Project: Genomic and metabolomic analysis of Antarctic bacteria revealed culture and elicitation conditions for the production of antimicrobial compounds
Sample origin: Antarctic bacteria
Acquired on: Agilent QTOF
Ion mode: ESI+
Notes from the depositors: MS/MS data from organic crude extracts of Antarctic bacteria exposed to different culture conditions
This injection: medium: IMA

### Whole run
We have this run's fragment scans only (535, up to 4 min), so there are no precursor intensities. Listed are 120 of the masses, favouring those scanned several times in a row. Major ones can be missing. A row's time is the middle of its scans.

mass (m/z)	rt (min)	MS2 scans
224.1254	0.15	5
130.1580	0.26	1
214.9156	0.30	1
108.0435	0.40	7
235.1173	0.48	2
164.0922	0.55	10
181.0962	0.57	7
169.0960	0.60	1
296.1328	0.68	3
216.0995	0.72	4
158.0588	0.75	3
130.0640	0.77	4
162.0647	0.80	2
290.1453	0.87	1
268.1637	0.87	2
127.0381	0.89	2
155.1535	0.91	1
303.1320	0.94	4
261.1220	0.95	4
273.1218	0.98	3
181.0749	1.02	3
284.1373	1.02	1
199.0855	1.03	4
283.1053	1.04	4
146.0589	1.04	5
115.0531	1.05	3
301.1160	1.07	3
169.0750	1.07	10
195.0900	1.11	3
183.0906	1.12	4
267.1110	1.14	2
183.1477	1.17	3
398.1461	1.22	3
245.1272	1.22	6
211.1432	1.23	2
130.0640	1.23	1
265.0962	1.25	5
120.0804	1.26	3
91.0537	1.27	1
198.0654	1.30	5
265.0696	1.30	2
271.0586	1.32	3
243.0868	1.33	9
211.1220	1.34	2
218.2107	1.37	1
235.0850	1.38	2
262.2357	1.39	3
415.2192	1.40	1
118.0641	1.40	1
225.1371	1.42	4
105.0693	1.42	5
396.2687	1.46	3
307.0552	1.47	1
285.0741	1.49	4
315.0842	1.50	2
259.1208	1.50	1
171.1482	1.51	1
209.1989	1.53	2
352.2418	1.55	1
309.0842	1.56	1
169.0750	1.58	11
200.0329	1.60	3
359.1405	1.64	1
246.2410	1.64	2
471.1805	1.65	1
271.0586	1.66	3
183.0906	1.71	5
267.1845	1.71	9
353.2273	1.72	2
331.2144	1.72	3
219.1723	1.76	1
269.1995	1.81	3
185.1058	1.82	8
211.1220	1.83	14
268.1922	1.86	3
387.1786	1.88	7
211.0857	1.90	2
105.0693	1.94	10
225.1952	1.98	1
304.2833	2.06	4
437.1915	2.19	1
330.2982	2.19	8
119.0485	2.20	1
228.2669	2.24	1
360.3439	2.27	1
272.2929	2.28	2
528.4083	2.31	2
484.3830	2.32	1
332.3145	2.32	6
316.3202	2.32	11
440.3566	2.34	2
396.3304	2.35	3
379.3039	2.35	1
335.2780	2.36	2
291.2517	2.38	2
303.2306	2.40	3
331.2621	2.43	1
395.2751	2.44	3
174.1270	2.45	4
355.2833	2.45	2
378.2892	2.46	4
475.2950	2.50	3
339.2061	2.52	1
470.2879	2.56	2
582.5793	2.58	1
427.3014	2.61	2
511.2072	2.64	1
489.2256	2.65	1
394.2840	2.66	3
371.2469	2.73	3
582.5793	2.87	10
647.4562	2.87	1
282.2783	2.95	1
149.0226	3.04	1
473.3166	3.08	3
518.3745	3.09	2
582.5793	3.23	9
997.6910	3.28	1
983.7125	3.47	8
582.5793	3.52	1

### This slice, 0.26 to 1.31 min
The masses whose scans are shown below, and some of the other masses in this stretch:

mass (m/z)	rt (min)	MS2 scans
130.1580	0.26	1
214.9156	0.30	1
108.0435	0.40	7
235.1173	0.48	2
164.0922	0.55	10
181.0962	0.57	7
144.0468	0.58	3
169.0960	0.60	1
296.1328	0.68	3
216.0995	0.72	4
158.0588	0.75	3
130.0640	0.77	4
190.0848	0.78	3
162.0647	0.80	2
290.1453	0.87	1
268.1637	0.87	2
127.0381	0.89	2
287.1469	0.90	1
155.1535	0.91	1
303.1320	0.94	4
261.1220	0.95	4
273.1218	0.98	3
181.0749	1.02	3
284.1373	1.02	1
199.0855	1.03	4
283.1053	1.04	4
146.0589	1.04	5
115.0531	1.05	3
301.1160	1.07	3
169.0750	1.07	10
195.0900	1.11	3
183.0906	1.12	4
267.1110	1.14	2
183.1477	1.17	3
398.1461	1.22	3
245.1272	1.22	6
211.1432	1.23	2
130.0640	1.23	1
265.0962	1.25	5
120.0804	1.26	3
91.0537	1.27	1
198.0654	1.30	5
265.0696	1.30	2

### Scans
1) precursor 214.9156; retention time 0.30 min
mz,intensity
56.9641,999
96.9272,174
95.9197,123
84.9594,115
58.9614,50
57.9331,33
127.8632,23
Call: Likely inorganic or metal-containing ion. Confidence 0.80.

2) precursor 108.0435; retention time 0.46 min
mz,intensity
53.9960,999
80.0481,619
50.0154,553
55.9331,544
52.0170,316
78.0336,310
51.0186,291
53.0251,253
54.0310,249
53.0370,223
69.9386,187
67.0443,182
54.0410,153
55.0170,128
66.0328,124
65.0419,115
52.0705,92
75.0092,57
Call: Ion C6H6NO+, likely [M+H]+ of C6H5NO; structure open. This scan alone may not settle the call. Confidence 0.85.
Assigned peaks: m/z 80.0481 C5H6N+ (CO lost); m/z 78.0336 C5H4N+ (CH2O lost); m/z 66.0328 C4H4N+ (C2H2O lost); m/z 55.0170 C3H3O+ (C3H3N lost); m/z 53.9960 C2NO+ (C4H6 lost); m/z 53.0370 C4H5+ (C2HNO lost); m/z 52.0170 C3H2N+ (C3H4O lost)

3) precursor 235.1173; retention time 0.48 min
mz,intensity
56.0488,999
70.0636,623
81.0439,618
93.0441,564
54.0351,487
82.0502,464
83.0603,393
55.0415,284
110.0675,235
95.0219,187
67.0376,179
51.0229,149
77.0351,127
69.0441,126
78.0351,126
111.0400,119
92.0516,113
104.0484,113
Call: Tentatively Cyclo(his-pro), O=C1C(Cc2cnc[nH]2)N=C(O)C2CCCN12 or a related isomer (C11H14N4O2, [M+H]+). Confidence 0.66. Likely class: Carboxylic acids and derivatives.
Ranked candidates for C11H14N4O2 [M+H]+: 0.34 Cyclo(his-pro), O=C1C(Cc2cnc[nH]2)N=C(O)C2CCCN12; 0.66 none of these
Assigned peaks: m/z 104.0484 C7H6N+; m/z 93.0441 C5H5N2+; m/z 83.0603 C4H7N2+; m/z 81.0439 C4H5N2+; m/z 78.0351 C5H4N+; m/z 70.0636 C4H8N+; m/z 69.0441 C3H5N2+; m/z 56.0488 C3H6N+; m/z 54.0351 C3H4N+; m/z 51.0229 C4H3+

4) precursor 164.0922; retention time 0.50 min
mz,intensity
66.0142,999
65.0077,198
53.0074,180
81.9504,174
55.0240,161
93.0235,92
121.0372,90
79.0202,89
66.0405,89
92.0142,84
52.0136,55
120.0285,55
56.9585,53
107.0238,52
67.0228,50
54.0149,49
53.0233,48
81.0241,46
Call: Best ion formula, uncertain: C7H10N5+. This scan alone may not settle the call. Much of the strong signal is not assigned to this ion.

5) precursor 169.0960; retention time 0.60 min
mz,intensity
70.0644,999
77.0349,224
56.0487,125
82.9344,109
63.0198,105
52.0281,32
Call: Ion C8H13N2O2+, likely [M+H]+ of C8H12N2O2; structure open. Confidence 0.83.
Ranked candidates for C8H12N2O2 [M+H]+: 0.24 Cyclo(-Ala-Pro), CC1N=C(O)C2CCCN2C1=O; 0.76 none of these
Assigned peaks: m/z 70.0644 C4H8N+ (C4H5NO2 lost); m/z 56.0487 C3H6N+

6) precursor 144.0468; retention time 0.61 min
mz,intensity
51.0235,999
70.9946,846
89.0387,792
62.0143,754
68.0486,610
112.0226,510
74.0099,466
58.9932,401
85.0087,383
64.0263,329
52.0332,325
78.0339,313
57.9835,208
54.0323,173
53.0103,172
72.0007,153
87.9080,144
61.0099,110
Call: Ion C6H10NOS+, likely [M+H]+ of C6H9NOS; structure open. Confidence 0.70.
Ranked candidates for C6H9NOS [M+H]+: 0.13 Raphanusamide, COC=C1CCNC1=S; 0.87 none of these
Assigned peaks: m/z 112.0226 C5H6NS+ (CH4O lost); m/z 85.0087 C4H5S+ (C2H5NO lost); m/z 78.0339 C5H4N+; m/z 70.9946 C3H3S+ (C3H7NO lost); m/z 68.0486 C4H6N+ (C2H4OS lost); m/z 61.0099 C2H5S+ (C4H5NO lost); m/z 58.9932 C2H3S+ (C4H7NO lost); m/z 54.0323 C3H4N+ (C3H6OS lost); m/z 51.0235 C4H3+ (C2H7NOS lost)

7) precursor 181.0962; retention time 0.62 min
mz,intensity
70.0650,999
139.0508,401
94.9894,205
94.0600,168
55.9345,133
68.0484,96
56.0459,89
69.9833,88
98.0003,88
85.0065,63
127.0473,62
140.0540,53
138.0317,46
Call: Best ion formula, uncertain: C9H13N2O2+. Confidence 0.79.
Assigned peaks: m/z 139.0508 C6H7N2O2+ (C3H6 lost); m/z 70.0650 C4H8N+; m/z 68.0484 C4H6N+

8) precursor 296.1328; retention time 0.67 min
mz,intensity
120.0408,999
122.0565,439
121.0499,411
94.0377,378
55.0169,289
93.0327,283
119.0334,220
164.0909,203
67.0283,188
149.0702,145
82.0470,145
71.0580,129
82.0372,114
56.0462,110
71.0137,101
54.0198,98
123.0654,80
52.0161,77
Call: Likely N6,N6-Dimethyladenosine, CN(C)c1ncnc2c1ncn2C1OC(CO)C(O)C1O (C12H17N5O4, [M+H]+). Confidence 0.75.
Ranked candidates for C12H17N5O4 [M+H]+: 0.75 N6,N6-Dimethyladenosine, CN(C)c1ncnc2c1ncn2C1OC(CO)C(O)C1O; 0.25 none of these
Assigned peaks: m/z 149.0702 C8H9N2O+; m/z 93.0327 C6H5O+; m/z 71.0137 C3H3O2+; m/z 67.0283 C3H3N2+; m/z 55.0169 C3H3O+

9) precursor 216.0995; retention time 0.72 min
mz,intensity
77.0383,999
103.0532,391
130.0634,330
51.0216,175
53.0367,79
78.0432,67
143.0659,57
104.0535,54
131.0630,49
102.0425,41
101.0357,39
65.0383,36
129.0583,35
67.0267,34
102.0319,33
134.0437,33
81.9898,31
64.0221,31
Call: Ion C13H14NO2+, likely [M+H]+ of C13H13NO2; structure open. Confidence 0.71.
Ranked candidates for C13H13NO2 [M+H]+: 0.10 prop-2-enyl 2-(1H-indol-3-yl)acetate, C=CCOC(=O)Cc1c[nH]c2ccccc12; 0.90 none of these
Assigned peaks: m/z 130.0634 C9H8N+ (C4H6O2 lost); m/z 103.0532 C8H7+; m/z 77.0383 C6H5+; m/z 51.0216 C4H3+

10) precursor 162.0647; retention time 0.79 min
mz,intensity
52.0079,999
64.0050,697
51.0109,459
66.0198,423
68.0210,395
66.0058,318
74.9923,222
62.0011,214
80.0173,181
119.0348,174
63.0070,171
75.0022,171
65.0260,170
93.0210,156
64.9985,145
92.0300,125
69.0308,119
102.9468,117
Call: Best ion formula, uncertain: C8H8N3O+. This scan alone may not settle the call. Much of the strong signal is not assigned to this ion.

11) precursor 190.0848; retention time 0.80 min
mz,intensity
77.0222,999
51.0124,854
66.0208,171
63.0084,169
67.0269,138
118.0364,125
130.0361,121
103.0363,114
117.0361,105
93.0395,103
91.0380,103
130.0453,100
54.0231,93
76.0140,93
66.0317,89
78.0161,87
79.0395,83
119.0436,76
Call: The ion is C11H12NO2+. This scan alone may not settle the call. Much of the strong signal is not assigned to this ion.

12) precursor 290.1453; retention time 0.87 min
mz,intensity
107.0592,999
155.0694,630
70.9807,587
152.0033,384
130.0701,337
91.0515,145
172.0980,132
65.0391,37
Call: Best ion formula, uncertain: C13H21N3NaO3+. This ion alone may not settle the call. Confidence 0.76.
Assigned peaks: m/z 172.0980 C8H14NO3+; m/z 155.0694 C8H11O3+

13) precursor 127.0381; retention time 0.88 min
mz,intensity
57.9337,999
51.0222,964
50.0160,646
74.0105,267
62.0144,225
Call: Best ion formula, uncertain: C6H7O3+. Confidence 0.58.
Assigned peaks: m/z 51.0222 C4H3+ (C2H4O3 lost)

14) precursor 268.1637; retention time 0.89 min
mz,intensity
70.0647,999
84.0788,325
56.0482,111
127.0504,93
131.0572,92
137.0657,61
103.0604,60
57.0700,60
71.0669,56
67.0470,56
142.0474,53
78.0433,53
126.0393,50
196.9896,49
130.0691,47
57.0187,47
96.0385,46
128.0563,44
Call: Tentative formulas, best first: C13H22N3O3+, score 0.13. By mass alone: 70.0647 C4H8N+, 57.0700 C4H9+, 56.0482 C3H6N+. Often a marker: 70.0647 (proline immonium); isomers are possible.

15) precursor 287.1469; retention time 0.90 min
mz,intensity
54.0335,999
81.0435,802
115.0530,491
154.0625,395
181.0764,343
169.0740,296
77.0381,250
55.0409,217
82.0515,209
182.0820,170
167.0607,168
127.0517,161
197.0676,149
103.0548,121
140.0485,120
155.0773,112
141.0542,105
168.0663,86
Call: By mass alone: 54.0335 C3H4N+.

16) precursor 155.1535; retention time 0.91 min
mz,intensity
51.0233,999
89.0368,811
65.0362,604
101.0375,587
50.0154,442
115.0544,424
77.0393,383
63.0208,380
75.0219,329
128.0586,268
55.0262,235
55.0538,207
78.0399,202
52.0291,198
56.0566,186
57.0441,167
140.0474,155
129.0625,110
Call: The ion is C9H19N2+. This scan alone may not settle the call. Much of the strong signal is not assigned to this ion.

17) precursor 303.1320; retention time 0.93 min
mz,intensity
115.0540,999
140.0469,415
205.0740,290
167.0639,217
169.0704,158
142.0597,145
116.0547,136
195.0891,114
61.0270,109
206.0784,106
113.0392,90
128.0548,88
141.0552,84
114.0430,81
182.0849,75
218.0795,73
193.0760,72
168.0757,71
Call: By mass alone: 115.0540 C9H7+, 61.0270 C2H5O2+.

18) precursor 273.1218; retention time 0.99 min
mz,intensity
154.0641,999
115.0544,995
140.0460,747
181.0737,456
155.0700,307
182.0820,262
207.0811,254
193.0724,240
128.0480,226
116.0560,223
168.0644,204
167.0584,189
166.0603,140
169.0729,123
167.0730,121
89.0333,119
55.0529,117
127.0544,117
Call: Ion C15H17N2O3+, likely [M+H]+ of C15H16N2O3; structure open. Confidence 0.89.
Ranked candidates for C15H16N2O3 [M+H]+: 0.11 OCC(O)C(O)Cc1nccc2c1[nH]c1ccccc12 (in silico); 0.03 4-(9H-Pyrido[3,4-b]indol-1-yl)-1,2,4-butanetriol, OCC(O)CC(O)c1nccc2c1[nH]c1ccccc12; 0.86 none of these
Assigned peaks: m/z 182.0820 C9H12NO3+ (C6H5N lost); m/z 181.0737 C12H9N2+ (C3H8O3 lost); m/z 168.0644 C8H10NO3+; m/z 167.0584 C11H7N2+; m/z 154.0641 C11H8N+; m/z 128.0480 C9H6N+; m/z 127.0544 C10H7+; m/z 115.0544 C9H7+; m/z 89.0333 C2H5N2O2+; m/z 55.0529 C4H7+

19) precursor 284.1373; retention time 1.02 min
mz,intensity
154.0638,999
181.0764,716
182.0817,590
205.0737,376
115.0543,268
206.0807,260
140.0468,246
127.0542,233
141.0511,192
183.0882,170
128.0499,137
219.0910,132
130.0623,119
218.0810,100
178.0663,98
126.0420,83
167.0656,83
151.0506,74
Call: Ion C16H18N3O2+, likely [M+H]+ of C16H17N3O2; structure open. Confidence 0.78. Likely class: Harmala alkaloids.
Assigned peaks: m/z 219.0910 C15H11N2+; m/z 205.0737 C14H9N2+; m/z 181.0764 C12H9N2+; m/z 178.0663 C13H8N+; m/z 154.0638 C11H8N+; m/z 151.0506 C7H7N2O2+; m/z 130.0623 C4H8N3O2+; m/z 128.0499 C9H6N+; m/z 127.0542 C10H7+; m/z 115.0543 C9H7+

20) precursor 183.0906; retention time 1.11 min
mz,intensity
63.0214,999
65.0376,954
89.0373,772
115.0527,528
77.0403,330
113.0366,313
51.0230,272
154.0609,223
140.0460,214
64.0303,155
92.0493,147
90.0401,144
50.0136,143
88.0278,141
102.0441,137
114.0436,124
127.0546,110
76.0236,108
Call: [M+H]+ of C12H10N2; best candidate, uncertain: Harman, Cc1nccc2c1[nH]c1ccccc12. Confidence 0.53.
Ranked candidates for C12H10N2 [M+H]+: 0.53 Harman, Cc1nccc2c1[nH]c1ccccc12; 0.03 Marinoquinoline A, Cc1nc2ccccc2c2cc[nH]c12; 0.44 none of these
Assigned peaks: m/z 127.0546 C10H7+ (C2H4N2 lost); m/z 115.0527 C9H7+ (C3H4N2 lost); m/z 113.0366 C9H5+ (C3H6N2 lost); m/z 92.0493 C6H6N+ (C6H5N lost); m/z 89.0373 C7H5+ (C5H6N2 lost); m/z 65.0376 C5H5+; m/z 63.0214 C5H3+; m/z 51.0230 C4H3+

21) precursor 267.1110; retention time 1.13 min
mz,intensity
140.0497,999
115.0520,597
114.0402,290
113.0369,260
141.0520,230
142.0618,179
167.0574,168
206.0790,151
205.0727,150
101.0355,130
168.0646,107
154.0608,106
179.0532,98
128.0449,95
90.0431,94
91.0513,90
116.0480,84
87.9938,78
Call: Best ion formula, uncertain: C16H15N2O2+. This ion alone may not settle the call. Much of the strong signal is not assigned to this ion.

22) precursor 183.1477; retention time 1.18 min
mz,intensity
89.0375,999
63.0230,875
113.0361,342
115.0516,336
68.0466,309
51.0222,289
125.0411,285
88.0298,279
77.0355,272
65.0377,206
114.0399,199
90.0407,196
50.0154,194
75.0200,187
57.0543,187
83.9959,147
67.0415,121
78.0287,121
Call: Ion C10H19N2O+, likely [M+H]+ of C10H18N2O; structure open. This scan alone may not settle the call. Confidence 0.75.
Assigned peaks: m/z 89.0375 C7H5+; m/z 65.0377 C5H5+; m/z 63.0230 C5H3+; m/z 51.0222 C4H3+

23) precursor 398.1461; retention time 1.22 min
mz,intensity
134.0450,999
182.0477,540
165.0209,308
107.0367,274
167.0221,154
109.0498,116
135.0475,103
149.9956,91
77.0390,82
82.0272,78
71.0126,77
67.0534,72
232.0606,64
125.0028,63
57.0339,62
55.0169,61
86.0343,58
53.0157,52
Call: Ion C16H24N5O5S+, likely [M+H]+ of C16H23N5O5S; structure open. Confidence 0.80. Likely class: Purine nucleosides.
Ranked candidates for C16H23N5O5S [M+H]+: 0.14 2-Methylthioribosyl-trans-zeatin, CSc1nc(NCC=C(C)CO)c2ncn(C3OC(CO)C(O)C3O)c2n1; 0.04 C=C(C)CC(O)Nc1nc(SC)nc2c1ncn2C1OC(CO)C(O)C1O; 0.82 none of these
Assigned peaks: m/z 77.0390 C6H5+; m/z 71.0126 C3H3O2+; m/z 67.0534 C5H7+; m/z 57.0339 C3H5O+; m/z 55.0169 C3H3O+

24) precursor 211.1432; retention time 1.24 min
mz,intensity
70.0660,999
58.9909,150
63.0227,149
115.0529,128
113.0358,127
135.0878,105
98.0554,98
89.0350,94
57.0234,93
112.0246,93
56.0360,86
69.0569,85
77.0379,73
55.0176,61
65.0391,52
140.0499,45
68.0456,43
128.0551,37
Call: Ion C11H19N2O2+, likely [M+H]+ of C11H18N2O2; structure open. Confidence 0.86.
Ranked candidates for C11H18N2O2 [M+H]+: 0.13 Cyclo(proline-leucine), CC(C)CC1NC(=O)C2CCCN2C1=O; 0.87 none of these
Assigned peaks: m/z 115.0529 C9H7+; m/z 113.0358 C4H5N2O2+ (C7H14 lost); m/z 89.0350 C2H5N2O2+; m/z 77.0379 C6H5+; m/z 70.0660 C4H8N+; m/z 65.0391 C5H5+; m/z 63.0227 C5H3+; m/z 55.0176 C3H3O+

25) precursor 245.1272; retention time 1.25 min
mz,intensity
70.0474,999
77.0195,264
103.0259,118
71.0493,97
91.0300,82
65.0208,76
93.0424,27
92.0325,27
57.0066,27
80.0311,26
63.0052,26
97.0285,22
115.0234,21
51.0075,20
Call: Best ion formula, uncertain: C14H17N2O2+. This scan alone may not settle the call. Much of the strong signal is not assigned to this ion.

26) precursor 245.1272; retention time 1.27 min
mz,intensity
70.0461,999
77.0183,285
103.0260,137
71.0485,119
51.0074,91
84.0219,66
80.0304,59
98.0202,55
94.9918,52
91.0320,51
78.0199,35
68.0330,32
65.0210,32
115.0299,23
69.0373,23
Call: Best ion formula, uncertain: C14H17N2O2+. This scan alone may not settle the call. Much of the strong signal is not assigned to this ion.

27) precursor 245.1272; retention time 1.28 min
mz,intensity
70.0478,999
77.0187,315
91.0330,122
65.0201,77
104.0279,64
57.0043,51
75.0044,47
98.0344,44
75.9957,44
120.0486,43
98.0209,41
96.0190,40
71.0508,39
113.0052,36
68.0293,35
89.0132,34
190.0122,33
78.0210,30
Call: Best ion formula, uncertain: C14H17N2O2+. This scan alone may not settle the call. Much of the strong signal is not assigned to this ion.

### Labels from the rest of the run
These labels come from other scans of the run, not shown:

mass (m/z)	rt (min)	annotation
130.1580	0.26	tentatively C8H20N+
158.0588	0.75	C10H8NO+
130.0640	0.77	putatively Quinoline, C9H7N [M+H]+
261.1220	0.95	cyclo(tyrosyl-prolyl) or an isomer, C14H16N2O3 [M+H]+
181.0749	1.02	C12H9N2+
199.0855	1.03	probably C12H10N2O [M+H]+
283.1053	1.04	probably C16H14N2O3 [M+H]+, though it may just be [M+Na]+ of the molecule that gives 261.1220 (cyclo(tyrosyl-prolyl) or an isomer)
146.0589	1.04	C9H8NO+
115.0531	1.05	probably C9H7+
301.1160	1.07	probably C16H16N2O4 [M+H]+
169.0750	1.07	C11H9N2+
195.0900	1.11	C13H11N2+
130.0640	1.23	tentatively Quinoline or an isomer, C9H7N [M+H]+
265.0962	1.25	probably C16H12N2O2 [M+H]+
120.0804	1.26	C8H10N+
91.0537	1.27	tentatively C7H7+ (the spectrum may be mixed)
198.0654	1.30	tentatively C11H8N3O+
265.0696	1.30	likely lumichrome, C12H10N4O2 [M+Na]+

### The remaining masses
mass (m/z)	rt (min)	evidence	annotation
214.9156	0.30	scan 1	probably an inorganic or metal-containing ion
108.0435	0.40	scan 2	probably C6H5NO [M+H]+
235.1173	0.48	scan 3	tentatively Cyclo(his-pro) or an isomer, C11H14N4O2 [M+H]+
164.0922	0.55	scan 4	tentatively C7H10N5+ (the spectrum may be mixed)
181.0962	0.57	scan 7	tentatively C9H13N2O2+
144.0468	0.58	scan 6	probably C6H9NOS [M+H]+
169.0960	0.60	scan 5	probably C8H12N2O2 [M+H]+
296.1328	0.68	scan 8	likely N6,N6-Dimethyladenosine, C12H17N5O4 [M+H]+
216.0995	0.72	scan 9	probably C13H13NO2 [M+H]+
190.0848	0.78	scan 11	probably C11H12NO2+ (the spectrum may be mixed)
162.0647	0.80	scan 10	tentatively C8H8N3O+ (the spectrum may be mixed)
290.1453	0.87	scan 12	tentatively C13H21N3NaO3+
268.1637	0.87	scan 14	unknown
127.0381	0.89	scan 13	tentatively C6H7O3+
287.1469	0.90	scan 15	unknown
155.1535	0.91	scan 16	probably C9H19N2+ (the spectrum may be mixed)
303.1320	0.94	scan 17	unknown
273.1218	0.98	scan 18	probably C15H16N2O3 [M+H]+
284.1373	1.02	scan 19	probably C16H17N3O2 [M+H]+
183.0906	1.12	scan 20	tentatively Harman, C12H10N2 [M+H]+
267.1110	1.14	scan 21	tentatively C16H15N2O2+ (the spectrum may be mixed)
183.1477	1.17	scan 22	probably C10H18N2O [M+H]+
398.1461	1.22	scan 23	probably C16H23N5O5S [M+H]+
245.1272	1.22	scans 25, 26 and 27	tentatively C14H17N2O2+ (the spectrum may be mixed)
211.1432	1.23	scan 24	probably C11H18N2O2 [M+H]+